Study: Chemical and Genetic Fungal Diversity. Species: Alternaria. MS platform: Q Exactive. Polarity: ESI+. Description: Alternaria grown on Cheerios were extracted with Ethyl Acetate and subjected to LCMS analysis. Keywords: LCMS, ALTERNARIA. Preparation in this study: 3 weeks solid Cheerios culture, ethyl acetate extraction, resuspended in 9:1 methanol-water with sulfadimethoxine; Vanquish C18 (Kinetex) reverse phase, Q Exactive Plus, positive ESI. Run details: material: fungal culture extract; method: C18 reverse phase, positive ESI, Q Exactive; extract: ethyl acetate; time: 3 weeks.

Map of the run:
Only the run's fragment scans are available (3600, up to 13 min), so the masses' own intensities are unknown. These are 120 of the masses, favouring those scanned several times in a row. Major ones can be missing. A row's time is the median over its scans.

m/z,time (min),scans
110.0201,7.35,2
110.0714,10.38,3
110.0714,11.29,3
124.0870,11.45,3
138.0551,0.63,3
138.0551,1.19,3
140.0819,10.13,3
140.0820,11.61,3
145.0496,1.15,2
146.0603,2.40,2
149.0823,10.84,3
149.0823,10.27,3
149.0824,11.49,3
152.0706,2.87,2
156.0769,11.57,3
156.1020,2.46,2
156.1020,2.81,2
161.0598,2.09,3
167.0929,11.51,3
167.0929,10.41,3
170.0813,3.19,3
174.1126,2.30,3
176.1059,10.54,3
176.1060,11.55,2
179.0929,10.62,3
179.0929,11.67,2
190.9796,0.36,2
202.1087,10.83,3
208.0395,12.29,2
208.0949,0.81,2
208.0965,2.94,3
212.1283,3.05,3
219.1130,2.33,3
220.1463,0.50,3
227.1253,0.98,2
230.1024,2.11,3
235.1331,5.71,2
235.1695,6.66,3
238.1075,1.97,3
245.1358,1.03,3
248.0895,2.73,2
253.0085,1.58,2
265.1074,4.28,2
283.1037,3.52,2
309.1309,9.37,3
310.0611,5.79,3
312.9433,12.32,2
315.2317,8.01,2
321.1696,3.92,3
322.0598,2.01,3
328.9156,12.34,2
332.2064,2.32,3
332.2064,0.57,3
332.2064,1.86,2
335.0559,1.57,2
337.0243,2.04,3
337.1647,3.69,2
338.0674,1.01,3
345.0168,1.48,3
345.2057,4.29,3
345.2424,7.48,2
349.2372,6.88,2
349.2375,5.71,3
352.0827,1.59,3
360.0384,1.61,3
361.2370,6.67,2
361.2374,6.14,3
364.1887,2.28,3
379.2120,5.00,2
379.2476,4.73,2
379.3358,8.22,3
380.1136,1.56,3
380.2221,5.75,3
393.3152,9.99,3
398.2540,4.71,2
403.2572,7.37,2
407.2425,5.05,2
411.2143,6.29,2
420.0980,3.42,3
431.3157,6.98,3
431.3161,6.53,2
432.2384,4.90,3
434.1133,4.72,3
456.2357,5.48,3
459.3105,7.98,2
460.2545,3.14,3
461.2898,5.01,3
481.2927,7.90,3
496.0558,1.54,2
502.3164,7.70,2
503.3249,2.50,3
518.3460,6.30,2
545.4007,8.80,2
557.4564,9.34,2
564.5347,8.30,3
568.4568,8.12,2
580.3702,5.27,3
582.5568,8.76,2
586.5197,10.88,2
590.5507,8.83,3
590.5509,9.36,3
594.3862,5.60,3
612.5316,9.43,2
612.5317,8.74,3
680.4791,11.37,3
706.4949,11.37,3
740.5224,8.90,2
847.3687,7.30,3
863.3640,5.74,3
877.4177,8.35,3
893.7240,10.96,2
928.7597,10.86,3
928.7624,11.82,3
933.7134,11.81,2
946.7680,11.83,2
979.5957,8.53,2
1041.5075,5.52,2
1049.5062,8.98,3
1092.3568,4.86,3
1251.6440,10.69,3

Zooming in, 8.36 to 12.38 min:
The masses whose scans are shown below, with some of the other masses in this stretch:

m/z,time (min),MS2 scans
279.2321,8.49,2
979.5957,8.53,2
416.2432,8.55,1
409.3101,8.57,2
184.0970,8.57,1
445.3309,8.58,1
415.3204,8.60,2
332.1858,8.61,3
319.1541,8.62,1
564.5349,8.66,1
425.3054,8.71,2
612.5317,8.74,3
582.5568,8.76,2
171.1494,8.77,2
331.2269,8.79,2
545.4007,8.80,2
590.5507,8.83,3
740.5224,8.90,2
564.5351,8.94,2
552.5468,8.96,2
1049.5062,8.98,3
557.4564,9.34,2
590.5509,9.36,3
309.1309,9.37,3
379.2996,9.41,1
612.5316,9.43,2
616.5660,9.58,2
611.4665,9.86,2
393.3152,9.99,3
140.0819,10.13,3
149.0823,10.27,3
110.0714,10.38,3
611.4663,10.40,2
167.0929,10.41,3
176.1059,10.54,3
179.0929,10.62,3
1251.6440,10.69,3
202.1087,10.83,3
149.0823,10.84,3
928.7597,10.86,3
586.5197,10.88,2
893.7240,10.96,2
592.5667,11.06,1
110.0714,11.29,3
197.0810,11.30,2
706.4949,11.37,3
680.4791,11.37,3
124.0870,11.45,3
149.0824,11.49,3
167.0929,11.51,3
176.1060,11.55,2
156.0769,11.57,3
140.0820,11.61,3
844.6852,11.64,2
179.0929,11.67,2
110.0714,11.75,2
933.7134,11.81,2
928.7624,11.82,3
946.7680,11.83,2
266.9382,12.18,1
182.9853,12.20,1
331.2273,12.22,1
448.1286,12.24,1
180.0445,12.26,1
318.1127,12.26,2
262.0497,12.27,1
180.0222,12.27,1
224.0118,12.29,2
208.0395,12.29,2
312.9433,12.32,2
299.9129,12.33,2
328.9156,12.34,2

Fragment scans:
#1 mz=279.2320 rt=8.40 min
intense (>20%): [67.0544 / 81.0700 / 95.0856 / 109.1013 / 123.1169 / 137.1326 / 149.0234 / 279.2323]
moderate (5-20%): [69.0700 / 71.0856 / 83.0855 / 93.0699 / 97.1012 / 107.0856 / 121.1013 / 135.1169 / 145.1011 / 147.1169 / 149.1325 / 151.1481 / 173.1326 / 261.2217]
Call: The ion is C18H31O2+. Confidence 1.00. Class: Fatty Acyls.
Peaks: 67.0544 = C5H7+; 69.0700 = C5H9+; 71.0856 = C5H11+; 81.0700 = C6H9+; 83.0855 = C6H11+; 93.0699 = C7H9+; 95.0856 = C7H11+; 97.1012 = C7H13+; 107.0856 = C8H11+; 109.1013 = C8H13+; 121.1013 = C9H13+; 123.1169 = C9H15+; 135.1169 = C10H15+; 137.1326 = C10H17+; 145.1011 = C11H13+; 147.1169 = C11H15+; 149.1325 = C11H17+; 151.1481 = C11H19+; 261.2217 = C18H29O+ (loss of H2O); 279.2323 = C18H31O2+ precursor

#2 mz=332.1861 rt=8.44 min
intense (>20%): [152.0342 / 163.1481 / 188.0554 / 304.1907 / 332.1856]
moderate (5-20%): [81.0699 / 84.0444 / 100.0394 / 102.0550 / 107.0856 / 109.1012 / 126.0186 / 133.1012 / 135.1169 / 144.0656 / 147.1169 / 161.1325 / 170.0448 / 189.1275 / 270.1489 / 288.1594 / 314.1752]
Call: The ion is C19H26NO4+. Confidence 1.00.
Peaks: 81.0699 = C6H9+; 84.0444 = C4H6NO+; 100.0394 = C4H6NO2+; 102.0550 = C4H8NO2+; 107.0856 = C8H11+; 109.1012 = C8H13+; 126.0186 = C5H4NO3+; 133.1012 = C10H13+; 135.1169 = C10H15+; 144.0656 = C6H10NO3+; 147.1169 = C11H15+; 152.0342 = C7H6NO3+; 161.1325 = C12H17+; 163.1481 = C12H19+; 170.0448 = C7H8NO4+; 189.1275 = C13H17O+; 270.1489 = C17H20NO2+ (loss of C2H6O2); 288.1594 = C17H22NO3+ (loss of C2H4O); 304.1907 = C18H26NO3+ (loss of CO); 314.1752 = C19H24NO3+ (loss of H2O); 332.1856 = C19H26NO4+ precursor

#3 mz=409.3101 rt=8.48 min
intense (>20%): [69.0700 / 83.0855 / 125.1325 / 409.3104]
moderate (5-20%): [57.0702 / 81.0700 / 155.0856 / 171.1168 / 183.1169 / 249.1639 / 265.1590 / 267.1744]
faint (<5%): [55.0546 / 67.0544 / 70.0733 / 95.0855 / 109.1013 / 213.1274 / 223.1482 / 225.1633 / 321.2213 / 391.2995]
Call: The ion is C28H41O2+. Confidence 0.97.
Ranked candidates for C28H40O2 [M+H]+: Tricholimbrin C, Cc1c2c(cc3c1CCC1(C)C3C(=O)CC1C(C)C=CC(C)C(C)C)CCC(O)C2: 0.08; Citreoanthrasteroide A, Cc1c2c(cc3c1C(=O)CC1(C)C3CCC1C(C)C=CC(C)C(C)C)CCC(O)C2: 0.03; not listed: 0.89
Peaks: 57.0702 = C4H9+; 69.0700 = C5H9+; 81.0700 = C6H9+; 83.0855 = C6H11+; 95.0855 = C7H11+; 109.1013 = C8H13+; 125.1325 = C9H17+; 155.0856 = C12H11+; 171.1168 = C13H15+; 183.1169 = C14H15+; 249.1639 = C19H21+; 265.1590 = C19H21O+; 267.1744 = C19H23O+; 391.2995 = C28H39O+ (loss of H2O); 409.3104 = C28H41O2+ precursor

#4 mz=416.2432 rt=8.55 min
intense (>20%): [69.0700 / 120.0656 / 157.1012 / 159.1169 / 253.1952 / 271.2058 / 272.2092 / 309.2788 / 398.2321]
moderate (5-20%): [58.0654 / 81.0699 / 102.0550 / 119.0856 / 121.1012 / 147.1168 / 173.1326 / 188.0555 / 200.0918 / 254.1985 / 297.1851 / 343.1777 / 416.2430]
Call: Likely formula C24H33NO5 ([M+H]+, ion C24H34NO5+). Confidence 0.89.
Peaks: 58.0654 = C3H8N+; 69.0700 = C5H9+; 81.0699 = C6H9+; 102.0550 = C4H8NO2+; 119.0856 = C9H11+; 120.0656 = C4H10NO3+; 121.1012 = C9H13+; 147.1168 = C11H15+; 157.1012 = C12H13+; 159.1169 = C12H15+; 173.1326 = C13H17+; 188.0555 = C7H10NO5+; 200.0918 = C9H14NO4+; 253.1952 = C19H25+; 271.2058 = C19H27O+; 297.1851 = C20H25O2+; 343.1777 = C20H25NO4+•; 398.2321 = C24H32NO4+ (loss of H2O); 416.2430 = C24H34NO5+ precursor

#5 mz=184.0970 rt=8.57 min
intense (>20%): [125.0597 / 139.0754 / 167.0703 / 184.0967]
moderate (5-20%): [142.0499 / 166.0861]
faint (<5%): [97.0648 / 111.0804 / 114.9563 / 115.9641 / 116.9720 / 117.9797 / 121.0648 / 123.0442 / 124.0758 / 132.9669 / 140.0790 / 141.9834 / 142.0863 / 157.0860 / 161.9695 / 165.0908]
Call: Likely formula C9H13NO3 ([M+H]+, ion C9H14NO3+). Confidence 0.90.
Ranked candidates for C9H13NO3 [M+H]+: 3-Aipta, CC(=O)C1=C(O)C(C(C)C)NC1=O: 0.15; not listed: 0.85
Peaks: 97.0648 = C6H9O+ (loss of C3H5NO2); 111.0804 = C7H11O+ (loss of C2H3NO2); 121.0648 = C8H9O+ (loss of CH5NO2); 123.0442 = C7H7O2+ (loss of C2H7NO); 124.0758 = C7H10NO+ (loss of C2H4O2); 125.0597 = C7H9O2+ (loss of C2H5NO); 139.0754 = C8H11O2+ (loss of CH3NO); 142.0499 = C6H8NO3+ (loss of C3H6); 142.0863 = C7H12NO2+ (loss of C2H2O); 157.0860 = C8H13O3+ (loss of HCN); 166.0861 = C9H12NO2+ (loss of H2O); 167.0703 = C9H11O3+ (loss of NH3); 184.0967 = C9H14NO3+ precursor

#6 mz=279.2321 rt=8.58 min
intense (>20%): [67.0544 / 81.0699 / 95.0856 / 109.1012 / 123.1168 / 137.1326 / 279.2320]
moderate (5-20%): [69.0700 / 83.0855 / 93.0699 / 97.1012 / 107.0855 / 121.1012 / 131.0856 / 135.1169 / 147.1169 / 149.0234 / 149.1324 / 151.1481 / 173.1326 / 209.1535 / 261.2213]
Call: The ion is C18H31O2+. Confidence 1.00. Class: Fatty Acyls.
Peaks: 67.0544 = C5H7+; 69.0700 = C5H9+; 81.0699 = C6H9+; 83.0855 = C6H11+; 93.0699 = C7H9+; 95.0856 = C7H11+; 97.1012 = C7H13+; 107.0855 = C8H11+; 109.1012 = C8H13+; 121.1012 = C9H13+; 123.1168 = C9H15+; 131.0856 = C10H11+; 135.1169 = C10H15+; 137.1326 = C10H17+; 147.1169 = C11H15+; 149.1324 = C11H17+; 151.1481 = C11H19+; 209.1535 = C13H21O2+ (loss of C5H10); 261.2213 = C18H29O+ (loss of H2O); 279.2320 = C18H31O2+ precursor

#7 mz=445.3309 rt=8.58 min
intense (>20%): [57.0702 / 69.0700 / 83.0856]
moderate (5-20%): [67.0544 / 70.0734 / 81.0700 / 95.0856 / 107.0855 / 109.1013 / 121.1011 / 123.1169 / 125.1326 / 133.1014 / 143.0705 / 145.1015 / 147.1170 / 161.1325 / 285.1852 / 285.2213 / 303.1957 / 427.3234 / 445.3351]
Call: The ion is C28H45O4+. Confidence 1.00.
Ranked candidates for C28H44O4 [M+H]+: CC(C)C(C)C=CC(C)C1CCC2C1(C)CCC1C23OOC2(CC(O)CCC12C)C1OC13: 0.08; CC(C)C(C)C=CC(C)C1CCC2C1(C)CCC1C23OOC2(C=C3O)CC(O)CCC12C: 0.03; not listed: 0.89
Peaks: 57.0702 = C4H9+; 67.0544 = C5H7+; 69.0700 = C5H9+; 81.0700 = C6H9+; 83.0856 = C6H11+; 95.0856 = C7H11+; 107.0855 = C8H11+; 109.1013 = C8H13+; 121.1011 = C9H13+; 123.1169 = C9H15+; 125.1326 = C9H17+; 133.1014 = C10H13+; 143.0705 = C7H11O3+; 145.1015 = C11H13+; 147.1170 = C11H15+; 161.1325 = C12H17+; 285.1852 = C19H25O2+; 285.2213 = C20H29O+; 303.1957 = C19H27O3+; 445.3351 = C28H45O4+ precursor

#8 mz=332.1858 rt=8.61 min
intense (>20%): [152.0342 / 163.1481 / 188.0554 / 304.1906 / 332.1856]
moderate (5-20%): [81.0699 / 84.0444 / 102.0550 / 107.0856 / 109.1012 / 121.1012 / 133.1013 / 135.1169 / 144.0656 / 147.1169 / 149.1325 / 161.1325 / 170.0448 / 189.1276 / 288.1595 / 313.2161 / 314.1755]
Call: The ion is C19H26NO4+. Confidence 1.00.
Peaks: 81.0699 = C6H9+; 84.0444 = C4H6NO+; 102.0550 = C4H8NO2+; 107.0856 = C8H11+; 109.1012 = C8H13+; 121.1012 = C9H13+; 133.1013 = C10H13+; 135.1169 = C10H15+; 144.0656 = C6H10NO3+; 147.1169 = C11H15+; 149.1325 = C11H17+; 152.0342 = C7H6NO3+; 161.1325 = C12H17+; 163.1481 = C12H19+; 170.0448 = C7H8NO4+; 189.1276 = C13H17O+; 288.1595 = C17H22NO3+ (loss of C2H4O); 304.1906 = C18H26NO3+ (loss of CO); 314.1755 = C19H24NO3+ (loss of H2O); 332.1856 = C19H26NO4+ precursor

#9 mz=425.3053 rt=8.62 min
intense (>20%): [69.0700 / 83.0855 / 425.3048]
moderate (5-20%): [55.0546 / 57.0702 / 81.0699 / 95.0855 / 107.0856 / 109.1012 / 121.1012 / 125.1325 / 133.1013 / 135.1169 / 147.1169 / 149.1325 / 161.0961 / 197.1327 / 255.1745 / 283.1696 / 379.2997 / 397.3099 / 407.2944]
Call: The ion is C28H41O3+. Confidence 0.99.
Peaks: 55.0546 = C4H7+; 57.0702 = C4H9+; 69.0700 = C5H9+; 81.0699 = C6H9+; 83.0855 = C6H11+; 95.0855 = C7H11+; 107.0856 = C8H11+; 109.1012 = C8H13+; 121.1012 = C9H13+; 125.1325 = C9H17+; 133.1013 = C10H13+; 135.1169 = C10H15+; 147.1169 = C11H15+; 149.1325 = C11H17+; 161.0961 = C11H13O+; 197.1327 = C15H17+; 255.1745 = C18H23O+; 283.1696 = C19H23O2+; 379.2997 = C27H39O+ (loss of CH2O2); 397.3099 = C27H41O2+ (loss of CO); 407.2944 = C28H39O2+ (loss of H2O); 425.3048 = C28H41O3+ precursor

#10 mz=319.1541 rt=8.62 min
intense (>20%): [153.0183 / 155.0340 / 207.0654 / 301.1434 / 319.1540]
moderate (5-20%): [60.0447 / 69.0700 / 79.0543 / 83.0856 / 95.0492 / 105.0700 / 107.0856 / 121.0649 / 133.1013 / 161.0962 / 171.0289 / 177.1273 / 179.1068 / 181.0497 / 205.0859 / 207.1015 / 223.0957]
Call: Likely formula C18H22O5 ([M+H]+, ion C18H23O5+). Confidence 0.92.
Peaks: 69.0700 = C5H9+; 79.0543 = C6H7+; 83.0856 = C6H11+; 95.0492 = C6H7O+; 105.0700 = C8H9+; 107.0856 = C8H11+; 121.0649 = C8H9O+; 133.1013 = C10H13+; 153.0183 = C7H5O4+; 155.0340 = C7H7O4+; 161.0962 = C11H13O+; 171.0289 = C7H7O5+; 177.1273 = C12H17O+; 179.1068 = C11H15O2+; 181.0497 = C9H9O4+; 205.0859 = C12H13O3+; 207.0654 = C11H11O4+; 207.1015 = C12H15O3+; 223.0957 = C12H15O4+ (loss of C6H8O); 301.1434 = C18H21O4+ (loss of H2O); 319.1540 = C18H23O5+ precursor

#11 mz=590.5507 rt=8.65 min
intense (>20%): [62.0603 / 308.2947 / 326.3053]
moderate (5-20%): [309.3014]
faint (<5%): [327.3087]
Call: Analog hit: Cer 36:2;O2 | [M+H-H2O]+ | delta +44.0262 | +C2H4O. 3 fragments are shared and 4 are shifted. That gives C38H72NO3+. The formula is firmer than the structure.
Peaks: 308.2947 = C20H38NO+; 326.3053 = C20H40NO2+

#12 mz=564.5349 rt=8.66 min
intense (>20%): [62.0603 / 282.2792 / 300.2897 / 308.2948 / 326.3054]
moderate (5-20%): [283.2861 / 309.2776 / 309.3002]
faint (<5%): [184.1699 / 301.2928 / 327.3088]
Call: Likely formula C36H69NO3 ([M+H]+, ion C36H70NO3+). Confidence 0.92. Class: Fatty Acyls.
Ranked candidates for C36H69NO3 [M+H]+: N-hexadecanoyl-N-(2-hydroxyethyl)octadec-9-enamide, CCCCCCCCC=CCCCCCCCC(=O)N(CCO)C(=O)CCCCCCCCCCCCCCC: 0.19; CCCCCCCCC=CCCCCCCCC(=O)NCCOC(=O)CCCCCCCCCCCCCCC (in silico): 0.10; CCCCCCCCC=CCCCCCCCC(=O)OCCNC(=O)CCCCCCCCCCCCCCC (in silico): 0.07; not listed: 0.64
Peaks: 62.0603 = C2H8NO+; 282.2792 = C18H36NO+; 300.2897 = C18H38NO2+; 308.2948 = C20H38NO+; 326.3054 = C20H40NO2+

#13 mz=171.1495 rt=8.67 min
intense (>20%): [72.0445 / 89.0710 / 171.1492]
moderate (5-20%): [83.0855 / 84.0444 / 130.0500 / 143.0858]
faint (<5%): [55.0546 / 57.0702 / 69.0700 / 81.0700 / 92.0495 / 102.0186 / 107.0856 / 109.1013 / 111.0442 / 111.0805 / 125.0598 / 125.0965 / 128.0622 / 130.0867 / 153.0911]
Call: Likely formula C9H18N2O ([M+H]+, ion C9H19N2O+). Confidence 0.94.
Ranked candidates for C9H18N2O [M+H]+: 3-Cyclohexyl-1,1-dimethylurea, CN(C)C(=O)NC1CCCCC1: 0.14; not listed: 0.86
Peaks: 55.0546 = C4H7+; 72.0445 = C3H6NO+ (loss of C6H13N); 83.0855 = C6H11+ (loss of C3H8N2O); 84.0444 = C4H6NO+ (loss of C5H13N); 89.0710 = C3H9N2O+ (loss of C6H10); 109.1013 = C8H13+ (loss of CH6N2O); 171.1492 = C9H19N2O+ precursor

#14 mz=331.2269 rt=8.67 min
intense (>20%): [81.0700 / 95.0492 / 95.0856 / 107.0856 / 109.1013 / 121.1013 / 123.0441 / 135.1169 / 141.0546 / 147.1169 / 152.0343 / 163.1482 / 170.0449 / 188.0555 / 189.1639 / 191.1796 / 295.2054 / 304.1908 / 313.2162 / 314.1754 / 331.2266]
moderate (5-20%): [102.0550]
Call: The ion is C21H31O3+. Confidence 0.97.
Peaks: 81.0700 = C6H9+; 95.0492 = C6H7O+; 95.0856 = C7H11+; 107.0856 = C8H11+; 109.1013 = C8H13+; 121.1013 = C9H13+; 123.0441 = C7H7O2+; 135.1169 = C10H15+; 141.0546 = C7H9O3+; 147.1169 = C11H15+; 163.1482 = C12H19+; 189.1639 = C14H21+; 191.1796 = C14H23+; 295.2054 = C21H27O+ (loss of 2 H2O); 313.2162 = C21H29O2+ (loss of H2O); 331.2266 = C21H31O3+ precursor

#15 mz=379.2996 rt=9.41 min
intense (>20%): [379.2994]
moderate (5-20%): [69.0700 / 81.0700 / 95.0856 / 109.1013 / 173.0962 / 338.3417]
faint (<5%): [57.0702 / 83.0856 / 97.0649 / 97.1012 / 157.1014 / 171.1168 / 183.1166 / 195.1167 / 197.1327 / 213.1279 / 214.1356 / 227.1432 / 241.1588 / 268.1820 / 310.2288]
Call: The ion is C27H39O+. A better scan would help confirm this. Confidence 0.90.
Peaks: 57.0702 = C4H9+; 69.0700 = C5H9+; 81.0700 = C6H9+; 83.0856 = C6H11+; 95.0856 = C7H11+; 97.0649 = C6H9O+; 97.1012 = C7H13+; 109.1013 = C8H13+; 157.1014 = C12H13+; 171.1168 = C13H15+; 173.0962 = C12H13O+; 183.1166 = C14H15+; 195.1167 = C15H15+; 197.1327 = C15H17+; 213.1279 = C15H17O+; 214.1356 = C15H18O+•; 227.1432 = C16H19O+; 241.1588 = C17H21O+; 268.1820 = C19H24O+•; 310.2288 = C22H30O+•; 379.2994 = C27H39O+ precursor

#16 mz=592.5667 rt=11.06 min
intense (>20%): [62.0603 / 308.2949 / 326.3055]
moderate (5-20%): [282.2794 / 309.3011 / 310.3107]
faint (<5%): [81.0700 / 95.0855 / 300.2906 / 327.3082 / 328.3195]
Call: The ion is C38H74NO3+. Confidence 0.99. Class: Fatty Acyls.
Ranked candidates for C38H73NO3 [M+H]+: N-(2-hydroxyethyl)-N-[(Z)-octadec-9-enoyl]octadecanamide, CCCCCCCCC=CCCCCCCCC(=O)N(CCO)C(=O)CCCCCCCCCCCCCCCCC: 0.41; 2-[[(Z)-octadec-9-enoyl]amino]ethyl octadecanoate, CCCCCCCCC=CCCCCCCCC(=O)NCCOC(=O)CCCCCCCCCCCCCCCCC: 0.30; not listed: 0.29
Peaks: 62.0603 = C2H8NO+; 282.2794 = C18H36NO+; 308.2949 = C20H38NO+; 310.3107 = C20H40NO+; 326.3055 = C20H40NO2+

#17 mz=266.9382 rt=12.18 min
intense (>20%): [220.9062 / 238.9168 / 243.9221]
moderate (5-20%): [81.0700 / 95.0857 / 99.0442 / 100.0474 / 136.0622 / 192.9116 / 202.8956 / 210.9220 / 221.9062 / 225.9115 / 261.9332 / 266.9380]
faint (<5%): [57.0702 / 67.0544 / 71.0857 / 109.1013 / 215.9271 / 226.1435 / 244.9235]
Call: Reads as inorganic or metal-containing ion. Confidence 0.80.

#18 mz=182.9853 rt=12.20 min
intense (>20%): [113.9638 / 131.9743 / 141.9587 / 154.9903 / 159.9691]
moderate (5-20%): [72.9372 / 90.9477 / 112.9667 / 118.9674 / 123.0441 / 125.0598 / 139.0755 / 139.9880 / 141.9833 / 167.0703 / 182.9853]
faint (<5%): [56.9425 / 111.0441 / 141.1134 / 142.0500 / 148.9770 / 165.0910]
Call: Reads as inorganic or metal-containing ion. Confidence 0.80.

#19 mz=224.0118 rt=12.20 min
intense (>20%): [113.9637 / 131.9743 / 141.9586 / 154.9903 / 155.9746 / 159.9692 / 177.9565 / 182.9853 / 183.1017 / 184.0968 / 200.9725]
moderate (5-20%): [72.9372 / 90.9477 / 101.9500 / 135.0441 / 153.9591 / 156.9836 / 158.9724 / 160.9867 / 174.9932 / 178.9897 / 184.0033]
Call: Likely iron adduct ion: FeC7H10N3O2+. Confidence 0.90.

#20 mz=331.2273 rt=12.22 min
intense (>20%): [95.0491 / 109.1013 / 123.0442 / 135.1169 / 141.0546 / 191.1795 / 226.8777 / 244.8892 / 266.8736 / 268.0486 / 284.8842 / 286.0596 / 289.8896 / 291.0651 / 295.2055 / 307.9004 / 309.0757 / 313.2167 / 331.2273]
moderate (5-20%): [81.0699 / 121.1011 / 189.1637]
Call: Likely formula C21H30O3 ([M+H]+, ion C21H31O3+). Some main peaks are unassigned, so the spectrum may be mixed.

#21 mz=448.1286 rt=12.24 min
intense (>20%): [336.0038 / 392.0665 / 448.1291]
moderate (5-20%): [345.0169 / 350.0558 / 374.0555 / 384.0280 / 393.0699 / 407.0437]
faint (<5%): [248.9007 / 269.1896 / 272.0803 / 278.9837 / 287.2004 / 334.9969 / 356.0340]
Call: Losses from the precursor: C4H8 to 392.0665.

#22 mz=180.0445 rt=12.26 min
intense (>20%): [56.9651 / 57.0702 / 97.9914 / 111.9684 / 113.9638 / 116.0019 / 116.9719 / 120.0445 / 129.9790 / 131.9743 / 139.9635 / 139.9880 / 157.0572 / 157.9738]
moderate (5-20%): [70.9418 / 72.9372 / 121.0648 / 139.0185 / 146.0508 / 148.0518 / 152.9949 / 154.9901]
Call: Fragments with one fitting formula: 57.0702 C4H9+.

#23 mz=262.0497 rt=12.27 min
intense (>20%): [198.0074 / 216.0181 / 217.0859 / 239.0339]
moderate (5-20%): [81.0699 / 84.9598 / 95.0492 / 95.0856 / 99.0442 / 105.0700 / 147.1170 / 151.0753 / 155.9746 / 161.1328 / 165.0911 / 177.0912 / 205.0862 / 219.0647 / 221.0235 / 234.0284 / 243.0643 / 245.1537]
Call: Likely calcium adduct ion: CaC7H15N4O2Cl+. Confidence 0.64.

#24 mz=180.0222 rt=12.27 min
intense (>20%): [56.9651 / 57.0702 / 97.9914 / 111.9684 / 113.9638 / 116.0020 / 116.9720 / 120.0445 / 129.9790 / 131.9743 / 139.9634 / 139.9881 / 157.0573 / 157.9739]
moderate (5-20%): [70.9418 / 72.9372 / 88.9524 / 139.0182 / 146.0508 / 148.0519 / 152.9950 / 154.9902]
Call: Reads as inorganic or metal-containing ion. Confidence 0.80.

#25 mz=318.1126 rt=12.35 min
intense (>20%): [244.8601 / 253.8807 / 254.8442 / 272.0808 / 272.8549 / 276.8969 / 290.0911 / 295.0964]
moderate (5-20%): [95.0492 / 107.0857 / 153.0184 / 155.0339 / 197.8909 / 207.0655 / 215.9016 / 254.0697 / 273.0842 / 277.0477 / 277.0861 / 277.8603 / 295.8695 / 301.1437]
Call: Fragments with one fitting formula: 155.0339 C7H7O4+, 107.0857 C8H11+, 95.0492 C6H7O+.

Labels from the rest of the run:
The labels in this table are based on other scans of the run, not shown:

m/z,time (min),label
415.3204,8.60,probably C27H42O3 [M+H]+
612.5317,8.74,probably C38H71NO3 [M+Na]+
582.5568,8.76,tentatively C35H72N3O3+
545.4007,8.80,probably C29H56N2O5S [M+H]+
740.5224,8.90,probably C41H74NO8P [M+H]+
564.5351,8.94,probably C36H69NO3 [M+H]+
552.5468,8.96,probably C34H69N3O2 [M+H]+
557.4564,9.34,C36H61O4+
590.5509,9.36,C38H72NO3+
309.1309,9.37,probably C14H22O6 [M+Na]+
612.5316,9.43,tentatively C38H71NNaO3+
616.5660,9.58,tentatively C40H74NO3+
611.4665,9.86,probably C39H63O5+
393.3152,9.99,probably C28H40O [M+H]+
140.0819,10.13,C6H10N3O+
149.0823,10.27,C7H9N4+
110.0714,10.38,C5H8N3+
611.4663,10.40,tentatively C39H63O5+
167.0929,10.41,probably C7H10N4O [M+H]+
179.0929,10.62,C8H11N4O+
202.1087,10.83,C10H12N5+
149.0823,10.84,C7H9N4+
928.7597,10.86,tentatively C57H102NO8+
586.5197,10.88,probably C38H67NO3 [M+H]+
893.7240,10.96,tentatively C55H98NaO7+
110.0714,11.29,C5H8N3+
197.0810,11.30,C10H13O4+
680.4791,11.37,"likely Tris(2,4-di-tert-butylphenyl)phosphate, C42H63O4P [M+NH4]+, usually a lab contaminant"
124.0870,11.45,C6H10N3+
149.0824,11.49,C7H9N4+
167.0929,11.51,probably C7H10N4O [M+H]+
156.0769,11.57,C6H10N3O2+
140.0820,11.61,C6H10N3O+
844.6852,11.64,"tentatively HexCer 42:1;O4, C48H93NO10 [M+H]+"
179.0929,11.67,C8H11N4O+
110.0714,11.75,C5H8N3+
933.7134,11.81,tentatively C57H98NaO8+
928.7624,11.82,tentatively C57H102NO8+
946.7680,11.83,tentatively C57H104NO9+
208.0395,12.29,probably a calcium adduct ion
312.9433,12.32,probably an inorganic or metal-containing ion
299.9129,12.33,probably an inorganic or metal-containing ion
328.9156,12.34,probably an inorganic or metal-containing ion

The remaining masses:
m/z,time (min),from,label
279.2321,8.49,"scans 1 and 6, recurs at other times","C18H31O2+ (perhaps background, or a peak's tail)"
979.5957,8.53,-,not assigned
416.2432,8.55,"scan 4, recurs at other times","probably C24H33NO5 [M+H]+ (perhaps background, or a peak's tail)"
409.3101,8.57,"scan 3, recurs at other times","C28H41O2+ (perhaps background, or a peak's tail)"
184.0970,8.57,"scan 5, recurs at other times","probably C9H13NO3 [M+H]+ (perhaps background, or a peak's tail)"
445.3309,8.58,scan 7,C28H45O4+
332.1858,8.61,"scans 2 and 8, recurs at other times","C19H26NO4+ (perhaps background, or a peak's tail)"
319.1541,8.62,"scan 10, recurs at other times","probably C18H22O5 [M+H]+ (perhaps background, or a peak's tail)"
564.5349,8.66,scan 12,probably C36H69NO3 [M+H]+
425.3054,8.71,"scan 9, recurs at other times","C28H41O3+ (perhaps background, or a peak's tail)"
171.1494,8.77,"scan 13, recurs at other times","probably C9H18N2O [M+H]+ (perhaps background, or a peak's tail)"
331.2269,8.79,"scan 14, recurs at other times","C21H31O3+ (perhaps background, or a peak's tail)"
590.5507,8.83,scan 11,C38H72NO3+
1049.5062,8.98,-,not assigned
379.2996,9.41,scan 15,probably C27H39O+
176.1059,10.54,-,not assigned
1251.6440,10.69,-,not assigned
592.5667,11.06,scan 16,C38H74NO3+
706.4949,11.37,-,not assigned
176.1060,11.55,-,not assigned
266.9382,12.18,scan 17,probably an inorganic or metal-containing ion
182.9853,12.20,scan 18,probably an inorganic or metal-containing ion
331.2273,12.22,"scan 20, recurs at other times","probably C21H30O3 [M+H]+ (the spectrum may be mixed) (perhaps background, or a peak's tail)"
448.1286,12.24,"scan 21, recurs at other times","not assigned (perhaps background, or a peak's tail)"
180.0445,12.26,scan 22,not assigned
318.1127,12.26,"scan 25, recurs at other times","not assigned (perhaps background, or a peak's tail)"
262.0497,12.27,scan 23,probably a calcium adduct ion
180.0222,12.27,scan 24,probably an inorganic or metal-containing ion
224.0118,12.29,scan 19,probably an iron adduct ion